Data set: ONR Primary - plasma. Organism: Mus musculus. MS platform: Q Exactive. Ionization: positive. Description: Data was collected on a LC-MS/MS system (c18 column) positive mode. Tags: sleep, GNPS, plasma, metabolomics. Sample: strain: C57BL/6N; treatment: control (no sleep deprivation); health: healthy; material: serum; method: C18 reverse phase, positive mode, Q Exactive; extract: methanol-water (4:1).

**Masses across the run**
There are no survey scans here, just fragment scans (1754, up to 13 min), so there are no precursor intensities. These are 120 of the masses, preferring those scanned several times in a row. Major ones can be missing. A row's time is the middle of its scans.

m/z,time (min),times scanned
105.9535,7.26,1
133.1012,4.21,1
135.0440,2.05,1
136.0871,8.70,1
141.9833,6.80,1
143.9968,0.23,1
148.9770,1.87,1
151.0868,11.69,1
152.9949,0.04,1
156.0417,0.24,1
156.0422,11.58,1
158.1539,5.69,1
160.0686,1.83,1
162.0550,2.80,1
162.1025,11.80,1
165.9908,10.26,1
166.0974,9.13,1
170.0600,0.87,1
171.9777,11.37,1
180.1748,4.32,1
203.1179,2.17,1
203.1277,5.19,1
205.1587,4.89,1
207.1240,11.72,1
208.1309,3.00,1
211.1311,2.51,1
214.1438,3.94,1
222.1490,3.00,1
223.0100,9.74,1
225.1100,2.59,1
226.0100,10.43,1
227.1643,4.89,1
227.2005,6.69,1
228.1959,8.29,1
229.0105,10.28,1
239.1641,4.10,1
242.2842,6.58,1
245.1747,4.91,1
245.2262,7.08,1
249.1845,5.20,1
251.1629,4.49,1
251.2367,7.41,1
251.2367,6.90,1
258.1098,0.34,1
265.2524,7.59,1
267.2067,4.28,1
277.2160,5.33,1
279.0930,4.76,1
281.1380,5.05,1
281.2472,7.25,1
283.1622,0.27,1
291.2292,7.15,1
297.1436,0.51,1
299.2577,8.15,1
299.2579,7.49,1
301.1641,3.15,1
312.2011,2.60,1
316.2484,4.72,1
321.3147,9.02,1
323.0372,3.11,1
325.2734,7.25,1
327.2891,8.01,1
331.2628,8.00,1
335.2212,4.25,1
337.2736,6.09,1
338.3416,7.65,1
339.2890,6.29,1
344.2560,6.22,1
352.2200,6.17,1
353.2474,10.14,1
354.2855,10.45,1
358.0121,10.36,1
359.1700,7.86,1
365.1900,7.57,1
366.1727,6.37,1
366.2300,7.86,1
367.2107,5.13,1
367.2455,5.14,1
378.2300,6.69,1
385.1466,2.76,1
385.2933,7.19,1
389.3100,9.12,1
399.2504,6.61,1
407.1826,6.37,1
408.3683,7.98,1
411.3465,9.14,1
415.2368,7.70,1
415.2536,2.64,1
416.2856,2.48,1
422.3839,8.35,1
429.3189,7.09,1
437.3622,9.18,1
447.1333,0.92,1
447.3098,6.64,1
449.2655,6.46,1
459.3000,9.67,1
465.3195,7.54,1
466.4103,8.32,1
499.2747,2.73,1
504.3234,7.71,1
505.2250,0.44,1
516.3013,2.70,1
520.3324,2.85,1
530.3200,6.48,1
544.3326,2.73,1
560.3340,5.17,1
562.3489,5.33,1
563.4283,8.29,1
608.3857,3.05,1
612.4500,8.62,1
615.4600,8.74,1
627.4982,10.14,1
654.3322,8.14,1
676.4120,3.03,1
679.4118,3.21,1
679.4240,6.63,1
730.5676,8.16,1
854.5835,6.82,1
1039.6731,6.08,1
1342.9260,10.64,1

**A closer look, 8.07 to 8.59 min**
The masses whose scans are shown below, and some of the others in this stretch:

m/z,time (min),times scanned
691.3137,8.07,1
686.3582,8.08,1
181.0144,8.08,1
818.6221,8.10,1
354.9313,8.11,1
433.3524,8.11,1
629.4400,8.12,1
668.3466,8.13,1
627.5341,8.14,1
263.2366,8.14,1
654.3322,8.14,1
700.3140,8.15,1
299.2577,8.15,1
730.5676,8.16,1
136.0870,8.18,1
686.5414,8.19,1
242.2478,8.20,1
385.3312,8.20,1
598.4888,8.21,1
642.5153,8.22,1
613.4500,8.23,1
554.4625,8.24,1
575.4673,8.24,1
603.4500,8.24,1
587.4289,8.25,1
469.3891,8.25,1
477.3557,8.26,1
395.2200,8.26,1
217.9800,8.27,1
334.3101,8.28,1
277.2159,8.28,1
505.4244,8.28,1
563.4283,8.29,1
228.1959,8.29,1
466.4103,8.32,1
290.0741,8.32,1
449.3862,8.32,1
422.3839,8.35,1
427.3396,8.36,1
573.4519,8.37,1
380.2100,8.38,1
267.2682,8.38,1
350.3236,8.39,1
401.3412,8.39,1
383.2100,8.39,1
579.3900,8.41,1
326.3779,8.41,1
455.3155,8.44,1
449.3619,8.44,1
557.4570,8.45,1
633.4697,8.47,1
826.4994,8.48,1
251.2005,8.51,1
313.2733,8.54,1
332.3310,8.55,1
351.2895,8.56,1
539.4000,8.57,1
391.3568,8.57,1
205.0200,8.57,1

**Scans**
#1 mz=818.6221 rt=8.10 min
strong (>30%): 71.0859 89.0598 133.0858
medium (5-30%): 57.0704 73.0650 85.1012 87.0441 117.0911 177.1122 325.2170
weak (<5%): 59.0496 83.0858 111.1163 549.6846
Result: Tentatively CCCCCCCCCCCCCCCOCCOCCOCCOCCOCCOCCOCCOCCOCCOCCOCCOCCOCCO or a related isomer (C41H84O14, [M+NH4]+).
Peak assignments: 57.0704: C4H9+ | 71.0859: C5H11+ | 73.0650: C4H9O+ | 85.1012: C6H13+ | 87.0441: C4H7O2+ | 89.0598: C4H9O2+ | 111.1163: C8H15+ | 117.0911: C6H13O2+ | 133.0858: C6H13O3+ | 177.1122: C8H17O4+ | 325.2170: C22H29O2+

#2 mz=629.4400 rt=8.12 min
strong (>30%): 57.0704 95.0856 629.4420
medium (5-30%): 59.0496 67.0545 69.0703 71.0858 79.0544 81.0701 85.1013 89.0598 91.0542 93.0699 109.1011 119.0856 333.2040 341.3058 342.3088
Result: By mass alone: 119.0856 C9H11+, 109.1011 C8H13+, 95.0856 C7H11+, 93.0699 C7H9+, 91.0542 C7H7+, 89.0598 C4H9O2+, 85.1013 C6H13+, 81.0701 C6H9+, 79.0544 C6H7+, 71.0858 C5H11+, 69.0703 C5H9+, 67.0545 C5H7+, 59.0496 C3H7O+, 57.0704 C4H9+. Commonly read as 91.0542 (benzyl or tropylium), 89.0598 (polyethylene glycol unit), though other structures fit.

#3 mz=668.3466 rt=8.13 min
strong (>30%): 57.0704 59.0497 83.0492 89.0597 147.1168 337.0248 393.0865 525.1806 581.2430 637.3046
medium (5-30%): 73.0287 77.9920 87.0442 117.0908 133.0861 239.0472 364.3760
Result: Best ion formula, uncertain: C34H56NO8P2+. This ion alone may not settle the call.
Peak assignments: 57.0704: C4H9+ | 59.0497: C3H7O+ | 73.0287: C3H5O2+ | 83.0492: C5H7O+ | 87.0442: C4H7O2+ | 117.0908: C6H13O2+ | 147.1168: C11H15+ | 239.0472: C11H12O4P+ | 393.0865: C15H23O8P2+ | 525.1806: C25H35O8P2+ (C9H21N lost) | 581.2430: C29H43O8P2+ (C5H13N lost) | 637.3046: C33H51O8P2+ (CH5N lost)

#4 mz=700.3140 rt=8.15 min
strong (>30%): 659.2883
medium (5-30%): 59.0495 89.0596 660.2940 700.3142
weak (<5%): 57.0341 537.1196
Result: Candidate ion formulas, none certain: C31H51NNaO15+, score 0.16. By mass alone: 89.0596 C4H9O2+, 59.0495 C3H7O+.

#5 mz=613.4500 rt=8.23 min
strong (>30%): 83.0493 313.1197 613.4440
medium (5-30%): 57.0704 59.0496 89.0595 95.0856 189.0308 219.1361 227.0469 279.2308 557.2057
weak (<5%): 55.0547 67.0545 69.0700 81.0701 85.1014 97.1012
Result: By mass alone: 97.1012 C7H13+, 95.0856 C7H11+, 89.0595 C4H9O2+, 85.1014 C6H13+, 83.0493 C5H7O+, 81.0701 C6H9+, 69.0700 C5H9+, 67.0545 C5H7+, 59.0496 C3H7O+, 57.0704 C4H9+, 55.0547 C4H7+.

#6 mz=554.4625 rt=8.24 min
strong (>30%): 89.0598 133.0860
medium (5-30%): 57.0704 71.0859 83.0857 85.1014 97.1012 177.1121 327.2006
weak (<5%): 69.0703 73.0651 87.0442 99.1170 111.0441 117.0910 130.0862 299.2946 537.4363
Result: Tentatively CCCCCCCCCCCCCCCOCCOCCOCCOCCOCCOCCOCCO or a related isomer (C29H60O8, [M+NH4]+). Likely class: Organooxygen compounds.
Peak assignments: 57.0704: C4H9+ | 69.0703: C5H9+ | 71.0859: C5H11+ | 83.0857: C6H11+ | 85.1014: C6H13+ | 97.1012: C7H13+ | 117.0910: C6H13O2+ | 327.2006: C14H31O8+

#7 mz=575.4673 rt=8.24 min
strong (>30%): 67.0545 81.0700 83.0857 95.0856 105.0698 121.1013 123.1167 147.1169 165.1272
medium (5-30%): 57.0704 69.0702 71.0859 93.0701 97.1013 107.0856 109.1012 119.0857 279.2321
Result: Best ion formula, uncertain: C36H63O5+.
Peak assignments: 57.0704: C4H9+ | 67.0545: C5H7+ | 69.0702: C5H9+ | 71.0859: C5H11+ | 81.0700: C6H9+ | 83.0857: C6H11+ | 93.0701: C7H9+ | 95.0856: C7H11+ | 97.1013: C7H13+ | 105.0698: C8H9+ | 107.0856: C8H11+ | 109.1012: C8H13+ | 119.0857: C9H11+ | 121.1013: C9H13+ | 123.1167: C9H15+ | 147.1169: C11H15+ | 165.1272: C11H17O+ | 279.2321: C18H31O2+

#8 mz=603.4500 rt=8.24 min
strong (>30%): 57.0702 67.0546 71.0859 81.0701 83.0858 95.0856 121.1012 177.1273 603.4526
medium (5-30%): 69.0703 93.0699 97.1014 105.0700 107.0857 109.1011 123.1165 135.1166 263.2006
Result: By mass alone: 135.1166 C10H15+, 123.1165 C9H15+, 121.1012 C9H13+, 109.1011 C8H13+, 107.0857 C8H11+, 105.0700 C8H9+, 97.1014 C7H13+, 95.0856 C7H11+, 93.0699 C7H9+, 83.0858 C6H11+, 81.0701 C6H9+, 71.0859 C5H11+, 69.0703 C5H9+, 67.0546 C5H7+, 57.0702 C4H9+.

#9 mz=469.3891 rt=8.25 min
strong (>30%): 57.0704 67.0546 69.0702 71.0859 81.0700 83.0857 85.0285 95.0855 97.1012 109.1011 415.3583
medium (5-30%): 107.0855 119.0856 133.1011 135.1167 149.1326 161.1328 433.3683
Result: Ion C28H53O5+; neutral C28H52O5, RDBE 3; structure open.
Peak assignments: 57.0704: C4H9+ | 67.0546: C5H7+ | 69.0702: C5H9+ | 71.0859: C5H11+ | 81.0700: C6H9+ | 83.0857: C6H11+ | 85.0285: C4H5O2+ | 95.0855: C7H11+ | 97.1012: C7H13+ | 107.0855: C8H11+ | 109.1011: C8H13+ | 119.0856: C9H11+ | 133.1011: C10H13+ | 135.1167: C10H15+ | 149.1326: C11H17+ | 161.1328: C12H17+ | 415.3583: C28H47O2+ (3 H2O lost) | 433.3683: C28H49O3+ (2 H2O lost)

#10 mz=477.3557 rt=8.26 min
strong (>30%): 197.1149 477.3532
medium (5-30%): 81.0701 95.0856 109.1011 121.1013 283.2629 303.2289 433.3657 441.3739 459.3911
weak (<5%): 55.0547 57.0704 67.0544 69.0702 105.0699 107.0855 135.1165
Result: Best ion formula, uncertain: C27H50NaO5+.
Peak assignments: 55.0547: C4H7+ | 57.0704: C4H9+ | 67.0544: C5H7+ | 69.0702: C5H9+ | 81.0701: C6H9+ | 95.0856: C7H11+ | 105.0699: C8H9+ | 107.0855: C8H11+ | 109.1011: C8H13+ | 121.1013: C9H13+ | 135.1165: C10H15+ | 197.1149: C9H18NaO3+ | 283.2629: C18H35O2+ (C9H15NaO3 lost) | 303.2289: C18H32NaO2+ (C9H18O3 lost) | 433.3657: C26H50NaO3+ (CO2 lost) | 477.3532: C27H50NaO5+ (precursor)

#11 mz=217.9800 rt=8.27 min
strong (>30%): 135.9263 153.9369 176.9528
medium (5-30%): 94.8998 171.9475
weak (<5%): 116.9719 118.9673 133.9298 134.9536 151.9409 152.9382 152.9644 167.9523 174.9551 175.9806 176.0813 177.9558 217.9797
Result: Reads as inorganic or metal-containing ion.

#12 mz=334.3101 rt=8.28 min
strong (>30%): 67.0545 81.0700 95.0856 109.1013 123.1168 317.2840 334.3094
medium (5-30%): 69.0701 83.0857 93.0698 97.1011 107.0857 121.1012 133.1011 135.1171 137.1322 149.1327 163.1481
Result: Ion formula C22H40NO+; adduct and structure open.
Peak assignments: 67.0545: C5H7+ | 69.0701: C5H9+ | 81.0700: C6H9+ | 83.0857: C6H11+ | 93.0698: C7H9+ | 95.0856: C7H11+ | 97.1011: C7H13+ | 107.0857: C8H11+ | 109.1013: C8H13+ | 121.1012: C9H13+ | 123.1168: C9H15+ | 133.1011: C10H13+ | 135.1171: C10H15+ (C12H25NO lost) | 137.1322: C10H17+ (C12H23NO lost) | 149.1327: C11H17+ (C11H23NO lost) | 163.1481: C12H19+ (C10H21NO lost) | 317.2840: C22H37O+ (NH3 lost) | 334.3094: C22H40NO+ (precursor)

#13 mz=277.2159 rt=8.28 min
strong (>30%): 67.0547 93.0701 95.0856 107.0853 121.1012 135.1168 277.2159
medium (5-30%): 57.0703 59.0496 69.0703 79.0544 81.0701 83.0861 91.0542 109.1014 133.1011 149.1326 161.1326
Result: C18H30O3, seen as [M+H-H2O]+: FA 18:3;O.
Peak assignments: 57.0703: C4H9+ | 67.0547: C5H7+ | 69.0703: C5H9+ | 79.0544: C6H7+ (C12H22O2 lost) | 81.0701: C6H9+ (C12H20O2 lost) | 83.0861: C6H11+ (C12H18O2 lost) | 91.0542: C7H7+ (C11H22O2 lost) | 93.0701: C7H9+ (C11H20O2 lost) | 95.0856: C7H11+ (C11H18O2 lost) | 107.0853: C8H11+ (C10H18O2 lost) | 109.1014: C8H13+ (C10H16O2 lost) | 121.1012: C9H13+ (C9H16O2 lost) | 133.1011: C10H13+ (C8H16O2 lost) | 135.1168: C10H15+ (C8H14O2 lost) | 149.1326: C11H17+ (C7H12O2 lost) | 161.1326: C12H17+ (C6H12O2 lost) | 277.2159: C18H29O2+ (precursor)

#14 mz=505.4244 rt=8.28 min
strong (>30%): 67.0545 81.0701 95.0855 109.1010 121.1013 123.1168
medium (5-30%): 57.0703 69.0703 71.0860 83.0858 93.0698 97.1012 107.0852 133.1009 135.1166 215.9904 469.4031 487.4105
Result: Ion formula C32H57O4+; adduct and structure open.
Peak assignments: 57.0703: C4H9+ | 67.0545: C5H7+ | 69.0703: C5H9+ | 71.0860: C5H11+ | 81.0701: C6H9+ | 83.0858: C6H11+ | 93.0698: C7H9+ | 95.0855: C7H11+ | 97.1012: C7H13+ | 107.0852: C8H11+ | 109.1010: C8H13+ | 121.1013: C9H13+ | 123.1168: C9H15+ | 133.1009: C10H13+ | 135.1166: C10H15+ | 469.4031: C32H53O2+ (2 H2O lost)

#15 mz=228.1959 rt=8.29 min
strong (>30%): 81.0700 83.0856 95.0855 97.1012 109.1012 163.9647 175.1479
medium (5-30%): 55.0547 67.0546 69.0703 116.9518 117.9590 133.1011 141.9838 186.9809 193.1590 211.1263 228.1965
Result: Ion formula C13H26NO2+; adduct and structure open.
Peak assignments: 55.0547: C4H7+ (C9H19NO2 lost) | 67.0546: C5H7+ (C8H19NO2 lost) | 69.0703: C5H9+ (C8H17NO2 lost) | 81.0700: C6H9+ (C7H17NO2 lost) | 83.0856: C6H11+ (C7H15NO2 lost) | 95.0855: C7H11+ (C6H15NO2 lost) | 97.1012: C7H13+ (C6H13NO2 lost) | 109.1012: C8H13+ (C5H13NO2 lost) | 133.1011: C10H13+ | 175.1479: C13H19+ (2 H2O + NH3 lost) | 193.1590: C13H21O+ (H2O + NH3 lost) | 228.1965: C13H26NO2+ (precursor)

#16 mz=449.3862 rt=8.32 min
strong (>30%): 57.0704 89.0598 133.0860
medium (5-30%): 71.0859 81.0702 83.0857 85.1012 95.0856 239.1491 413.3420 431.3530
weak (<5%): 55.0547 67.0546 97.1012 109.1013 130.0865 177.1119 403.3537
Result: Tentatively CCCCCCCCCCCCCCCOCCOCCOCCOCCOCCO or a related isomer (C25H52O6, [M+H]+). Likely class: Organooxygen compounds.
Peak assignments: 55.0547: C4H7+ | 57.0704: C4H9+ | 67.0546: C5H7+ | 71.0859: C5H11+ | 81.0702: C6H9+ | 83.0857: C6H11+ | 85.1012: C6H13+ | 95.0856: C7H11+ | 239.1491: C10H23O6+

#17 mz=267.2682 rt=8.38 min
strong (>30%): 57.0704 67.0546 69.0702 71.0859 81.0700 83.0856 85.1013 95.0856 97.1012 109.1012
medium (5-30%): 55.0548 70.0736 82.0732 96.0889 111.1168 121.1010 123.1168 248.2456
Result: Likely formula C18H34O ([M+H]+, ion C18H35O+).
Possible structures for C18H34O [M+H]+ (probability): octadec-1-yn-3-ol, C#CC(O)CCCCCCCCCCCCCCC 5% | octadec-1-en-5-one, C=CCCC(=O)CCCCCCCCCCCCC 5% | octadec-17-en-6-one, C=CCCCCCCCCCCC(=O)CCCCC 4% | other 86%
Peak assignments: 55.0548: C4H7+ | 57.0704: C4H9+ | 67.0546: C5H7+ | 69.0702: C5H9+ (C13H26O lost) | 71.0859: C5H11+ (C13H24O lost) | 81.0700: C6H9+ (C12H26O lost) | 83.0856: C6H11+ (C12H24O lost) | 85.1013: C6H13+ (C12H22O lost) | 95.0856: C7H11+ (C11H24O lost) | 97.1012: C7H13+ (C11H22O lost) | 109.1012: C8H13+ (C10H22O lost) | 111.1168: C8H15+ (C10H20O lost) | 121.1010: C9H13+ | 123.1168: C9H15+ (C9H20O lost)

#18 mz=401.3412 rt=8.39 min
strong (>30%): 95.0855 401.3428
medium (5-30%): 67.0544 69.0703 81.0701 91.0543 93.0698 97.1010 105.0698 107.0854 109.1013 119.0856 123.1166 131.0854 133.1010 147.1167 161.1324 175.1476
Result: Ion formula C27H45O2+; adduct and structure open.
Peak assignments: 67.0544: C5H7+ | 69.0703: C5H9+ | 81.0701: C6H9+ | 91.0543: C7H7+ | 93.0698: C7H9+ | 95.0855: C7H11+ | 97.1010: C7H13+ | 105.0698: C8H9+ | 107.0854: C8H11+ | 109.1013: C8H13+ | 119.0856: C9H11+ | 123.1166: C9H15+ | 131.0854: C10H11+ | 133.1010: C10H13+ | 147.1167: C11H15+ | 161.1324: C12H17+ | 175.1476: C13H19+ | 401.3428: C27H45O2+ (precursor)

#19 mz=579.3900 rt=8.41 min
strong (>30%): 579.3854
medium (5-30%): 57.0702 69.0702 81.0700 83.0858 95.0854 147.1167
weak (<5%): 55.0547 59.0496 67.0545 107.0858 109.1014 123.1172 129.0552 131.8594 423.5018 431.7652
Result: Candidate ion formulas, none certain: C33H55O8+, score 0.47. By mass alone: 147.1167 C11H15+, 129.0552 C6H9O3+, 123.1172 C9H15+, 109.1014 C8H13+, 107.0858 C8H11+, 95.0854 C7H11+, 83.0858 C6H11+, 81.0700 C6H9+, 69.0702 C5H9+, 67.0545 C5H7+, 59.0496 C3H7O+, 57.0702 C4H9+, 55.0547 C4H7+.

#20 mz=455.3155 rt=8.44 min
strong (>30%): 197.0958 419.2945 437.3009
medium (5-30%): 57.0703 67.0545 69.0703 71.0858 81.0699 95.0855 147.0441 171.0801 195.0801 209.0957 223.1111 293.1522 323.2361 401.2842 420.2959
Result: Precursor loses 2 H2O to 419.2945, 3 H2O to 401.2842. By mass alone: 95.0855 C7H11+, 81.0699 C6H9+, 71.0858 C5H11+, 69.0703 C5H9+, 67.0545 C5H7+, 57.0703 C4H9+.

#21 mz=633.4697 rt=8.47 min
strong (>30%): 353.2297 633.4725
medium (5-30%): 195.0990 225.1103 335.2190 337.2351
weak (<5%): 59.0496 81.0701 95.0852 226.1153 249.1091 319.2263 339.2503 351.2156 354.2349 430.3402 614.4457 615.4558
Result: Not annotated.

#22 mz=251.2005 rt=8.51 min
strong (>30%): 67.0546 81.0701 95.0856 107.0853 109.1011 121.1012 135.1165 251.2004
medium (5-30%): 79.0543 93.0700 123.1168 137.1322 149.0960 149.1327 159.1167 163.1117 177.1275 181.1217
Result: Ion formula C16H27O2+; adduct and structure open. Likely class: Fatty Acyls.
Peak assignments: 67.0546: C5H7+ (C11H20O2 lost) | 79.0543: C6H7+ (C10H20O2 lost) | 81.0701: C6H9+ (C10H18O2 lost) | 93.0700: C7H9+ (C9H18O2 lost) | 95.0856: C7H11+ (C9H16O2 lost) | 107.0853: C8H11+ (C8H16O2 lost) | 109.1011: C8H13+ (C8H14O2 lost) | 121.1012: C9H13+ (C7H14O2 lost) | 123.1168: C9H15+ (C7H12O2 lost) | 135.1165: C10H15+ (C6H12O2 lost) | 137.1322: C10H17+ (C6H10O2 lost) | 149.0960: C10H13O+ (C6H14O lost) | 149.1327: C11H17+ (C5H10O2 lost) | 163.1117: C11H15O+ (C5H12O lost) | 177.1275: C12H17O+ (C4H10O lost) | 181.1217: C11H17O2+ (C5H10 lost) | 251.2004: C16H27O2+ (precursor)

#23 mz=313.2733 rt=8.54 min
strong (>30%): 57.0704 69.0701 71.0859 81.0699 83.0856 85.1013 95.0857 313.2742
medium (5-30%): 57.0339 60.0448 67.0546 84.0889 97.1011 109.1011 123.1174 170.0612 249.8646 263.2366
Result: Ion formula C19H37O3+; adduct and structure open. Likely class: Glycerolipids.
Peak assignments: 57.0339: C3H5O+ | 57.0704: C4H9+ | 67.0546: C5H7+ | 69.0701: C5H9+ | 71.0859: C5H11+ | 81.0699: C6H9+ | 83.0856: C6H11+ | 85.1013: C6H13+ | 95.0857: C7H11+ | 97.1011: C7H13+ | 109.1011: C8H13+ | 123.1174: C9H15+ (C10H22O3 lost) | 263.2366: C18H31O+ | 313.2742: C19H37O3+ (precursor)

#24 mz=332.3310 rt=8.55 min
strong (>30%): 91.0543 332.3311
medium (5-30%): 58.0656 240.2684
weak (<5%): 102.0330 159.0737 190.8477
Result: Ion formula C23H42N+; adduct and structure open. Likely class: Benzene and substituted derivatives.
Peak assignments: 58.0656: C3H8N+ | 91.0543: C7H7+ | 240.2684: C16H34N+ (C7H8 lost) | 332.3311: C23H42N+ (precursor)

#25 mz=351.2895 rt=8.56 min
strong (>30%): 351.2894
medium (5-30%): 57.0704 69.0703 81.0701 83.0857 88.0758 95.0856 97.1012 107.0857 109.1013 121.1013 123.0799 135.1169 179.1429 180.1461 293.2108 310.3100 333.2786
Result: Tentatively 3,4-Dimethyl-5-pentyl-2-furanundecanoic acid, CCCCCc1oc(CCCCCCCCCCC(=O)O)c(C)c1C or a related isomer (C22H38O3, [M+H]+).
Peak assignments: 57.0704: C4H9+ | 69.0703: C5H9+ | 81.0701: C6H9+ | 83.0857: C6H11+ | 95.0856: C7H11+ | 97.1012: C7H13+ | 107.0857: C8H11+ | 109.1013: C8H13+ | 121.1013: C9H13+ | 123.0799: C8H11O+ | 135.1169: C10H15+ | 179.1429: C12H19O+ (C10H20O2 lost) | 293.2108: C18H29O3+ (C4H10 lost) | 333.2786: C22H37O2+ (H2O lost) | 351.2894: C22H39O3+ (precursor)

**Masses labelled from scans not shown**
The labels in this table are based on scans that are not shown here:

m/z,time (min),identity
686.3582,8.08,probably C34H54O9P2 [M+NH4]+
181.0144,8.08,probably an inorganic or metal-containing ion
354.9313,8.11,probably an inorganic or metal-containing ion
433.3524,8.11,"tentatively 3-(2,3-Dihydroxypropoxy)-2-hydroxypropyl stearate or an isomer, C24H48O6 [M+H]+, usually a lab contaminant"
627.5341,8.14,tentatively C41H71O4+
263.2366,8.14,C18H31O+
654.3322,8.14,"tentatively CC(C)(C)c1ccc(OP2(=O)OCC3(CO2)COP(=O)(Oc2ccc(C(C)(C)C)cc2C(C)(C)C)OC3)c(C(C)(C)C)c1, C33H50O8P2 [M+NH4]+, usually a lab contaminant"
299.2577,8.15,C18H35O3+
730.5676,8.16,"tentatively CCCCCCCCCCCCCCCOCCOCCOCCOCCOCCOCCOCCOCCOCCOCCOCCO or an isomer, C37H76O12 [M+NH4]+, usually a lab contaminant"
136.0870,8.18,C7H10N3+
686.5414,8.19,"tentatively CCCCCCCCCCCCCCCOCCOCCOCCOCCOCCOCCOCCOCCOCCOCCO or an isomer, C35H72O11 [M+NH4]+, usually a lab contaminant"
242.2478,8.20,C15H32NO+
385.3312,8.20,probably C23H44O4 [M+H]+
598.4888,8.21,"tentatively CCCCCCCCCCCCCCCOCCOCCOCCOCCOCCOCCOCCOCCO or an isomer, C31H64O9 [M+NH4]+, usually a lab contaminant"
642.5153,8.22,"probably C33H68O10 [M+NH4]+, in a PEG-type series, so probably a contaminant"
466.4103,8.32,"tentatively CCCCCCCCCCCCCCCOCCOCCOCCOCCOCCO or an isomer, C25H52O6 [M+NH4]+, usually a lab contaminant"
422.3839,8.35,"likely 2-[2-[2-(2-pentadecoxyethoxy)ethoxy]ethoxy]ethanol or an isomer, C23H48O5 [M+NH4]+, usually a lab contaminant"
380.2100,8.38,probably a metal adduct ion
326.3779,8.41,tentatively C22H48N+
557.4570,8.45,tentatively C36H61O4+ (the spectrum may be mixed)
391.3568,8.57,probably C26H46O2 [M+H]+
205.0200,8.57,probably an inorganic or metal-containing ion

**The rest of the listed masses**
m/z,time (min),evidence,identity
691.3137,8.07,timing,probably [M+Na]+ of the molecule that gives 686.3582 (C34H54O9P2)
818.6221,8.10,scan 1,"tentatively CCCCCCCCCCCCCCCOCCOCCOCCOCCOCCOCCOCCOCCOCCOCCOCCOCCOCCO or an isomer, C41H84O14 [M+NH4]+, usually a lab contaminant"
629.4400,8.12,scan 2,not assigned
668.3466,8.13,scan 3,tentatively C34H56NO8P2+
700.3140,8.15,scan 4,not assigned
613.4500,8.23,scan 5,not assigned
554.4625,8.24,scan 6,"tentatively CCCCCCCCCCCCCCCOCCOCCOCCOCCOCCOCCOCCO or an isomer, C29H60O8 [M+NH4]+, usually a lab contaminant"
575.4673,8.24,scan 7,tentatively C36H63O5+
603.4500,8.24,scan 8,not assigned
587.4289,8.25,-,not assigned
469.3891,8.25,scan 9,C28H53O5+
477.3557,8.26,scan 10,tentatively C27H50NaO5+
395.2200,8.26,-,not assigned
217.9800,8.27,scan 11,probably an inorganic or metal-containing ion
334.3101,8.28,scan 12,C22H40NO+
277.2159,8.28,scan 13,"putatively FA 18:3;O, C18H30O3 [M+H-H2O]+"
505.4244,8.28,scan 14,C32H57O4+
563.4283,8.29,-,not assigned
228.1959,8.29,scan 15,C13H26NO2+
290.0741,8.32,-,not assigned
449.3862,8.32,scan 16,"tentatively CCCCCCCCCCCCCCCOCCOCCOCCOCCOCCO or an isomer, C25H52O6 [M+H]+, usually a lab contaminant"
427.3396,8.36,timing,"probably [M+Na]+ of the molecule that gives 422.3839 (C23H48O5), usually a lab contaminant"
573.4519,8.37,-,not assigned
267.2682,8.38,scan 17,probably C18H34O [M+H]+
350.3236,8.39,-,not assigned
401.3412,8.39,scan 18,C27H45O2+
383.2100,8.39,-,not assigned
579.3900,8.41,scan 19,not assigned
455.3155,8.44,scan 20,not assigned
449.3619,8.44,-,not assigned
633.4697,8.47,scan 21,not assigned
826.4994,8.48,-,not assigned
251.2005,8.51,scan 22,C16H27O2+
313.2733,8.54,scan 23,C19H37O3+
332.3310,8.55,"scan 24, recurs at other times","C23H42N+ (perhaps background, or a peak's tail)"
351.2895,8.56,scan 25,"tentatively 3,4-Dimethyl-5-pentyl-2-furanundecanoic acid or an isomer, C22H38O3 [M+H]+"
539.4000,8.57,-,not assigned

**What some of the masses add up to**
- At 8.08 min, 2 masses probably come from one molecule, C34H54O9P2: 686.3582 [M+NH4]+ and 691.3137 [M+Na]+.
- At 8.35 min, 2 masses probably come from one molecule, likely 2-[2-[2-(2-pentadecoxyethoxy)ethoxy]ethoxy]ethanol or an isomer (C23H48O5), usually a lab contaminant: 422.3839 [M+NH4]+ and 427.3396 [M+Na]+.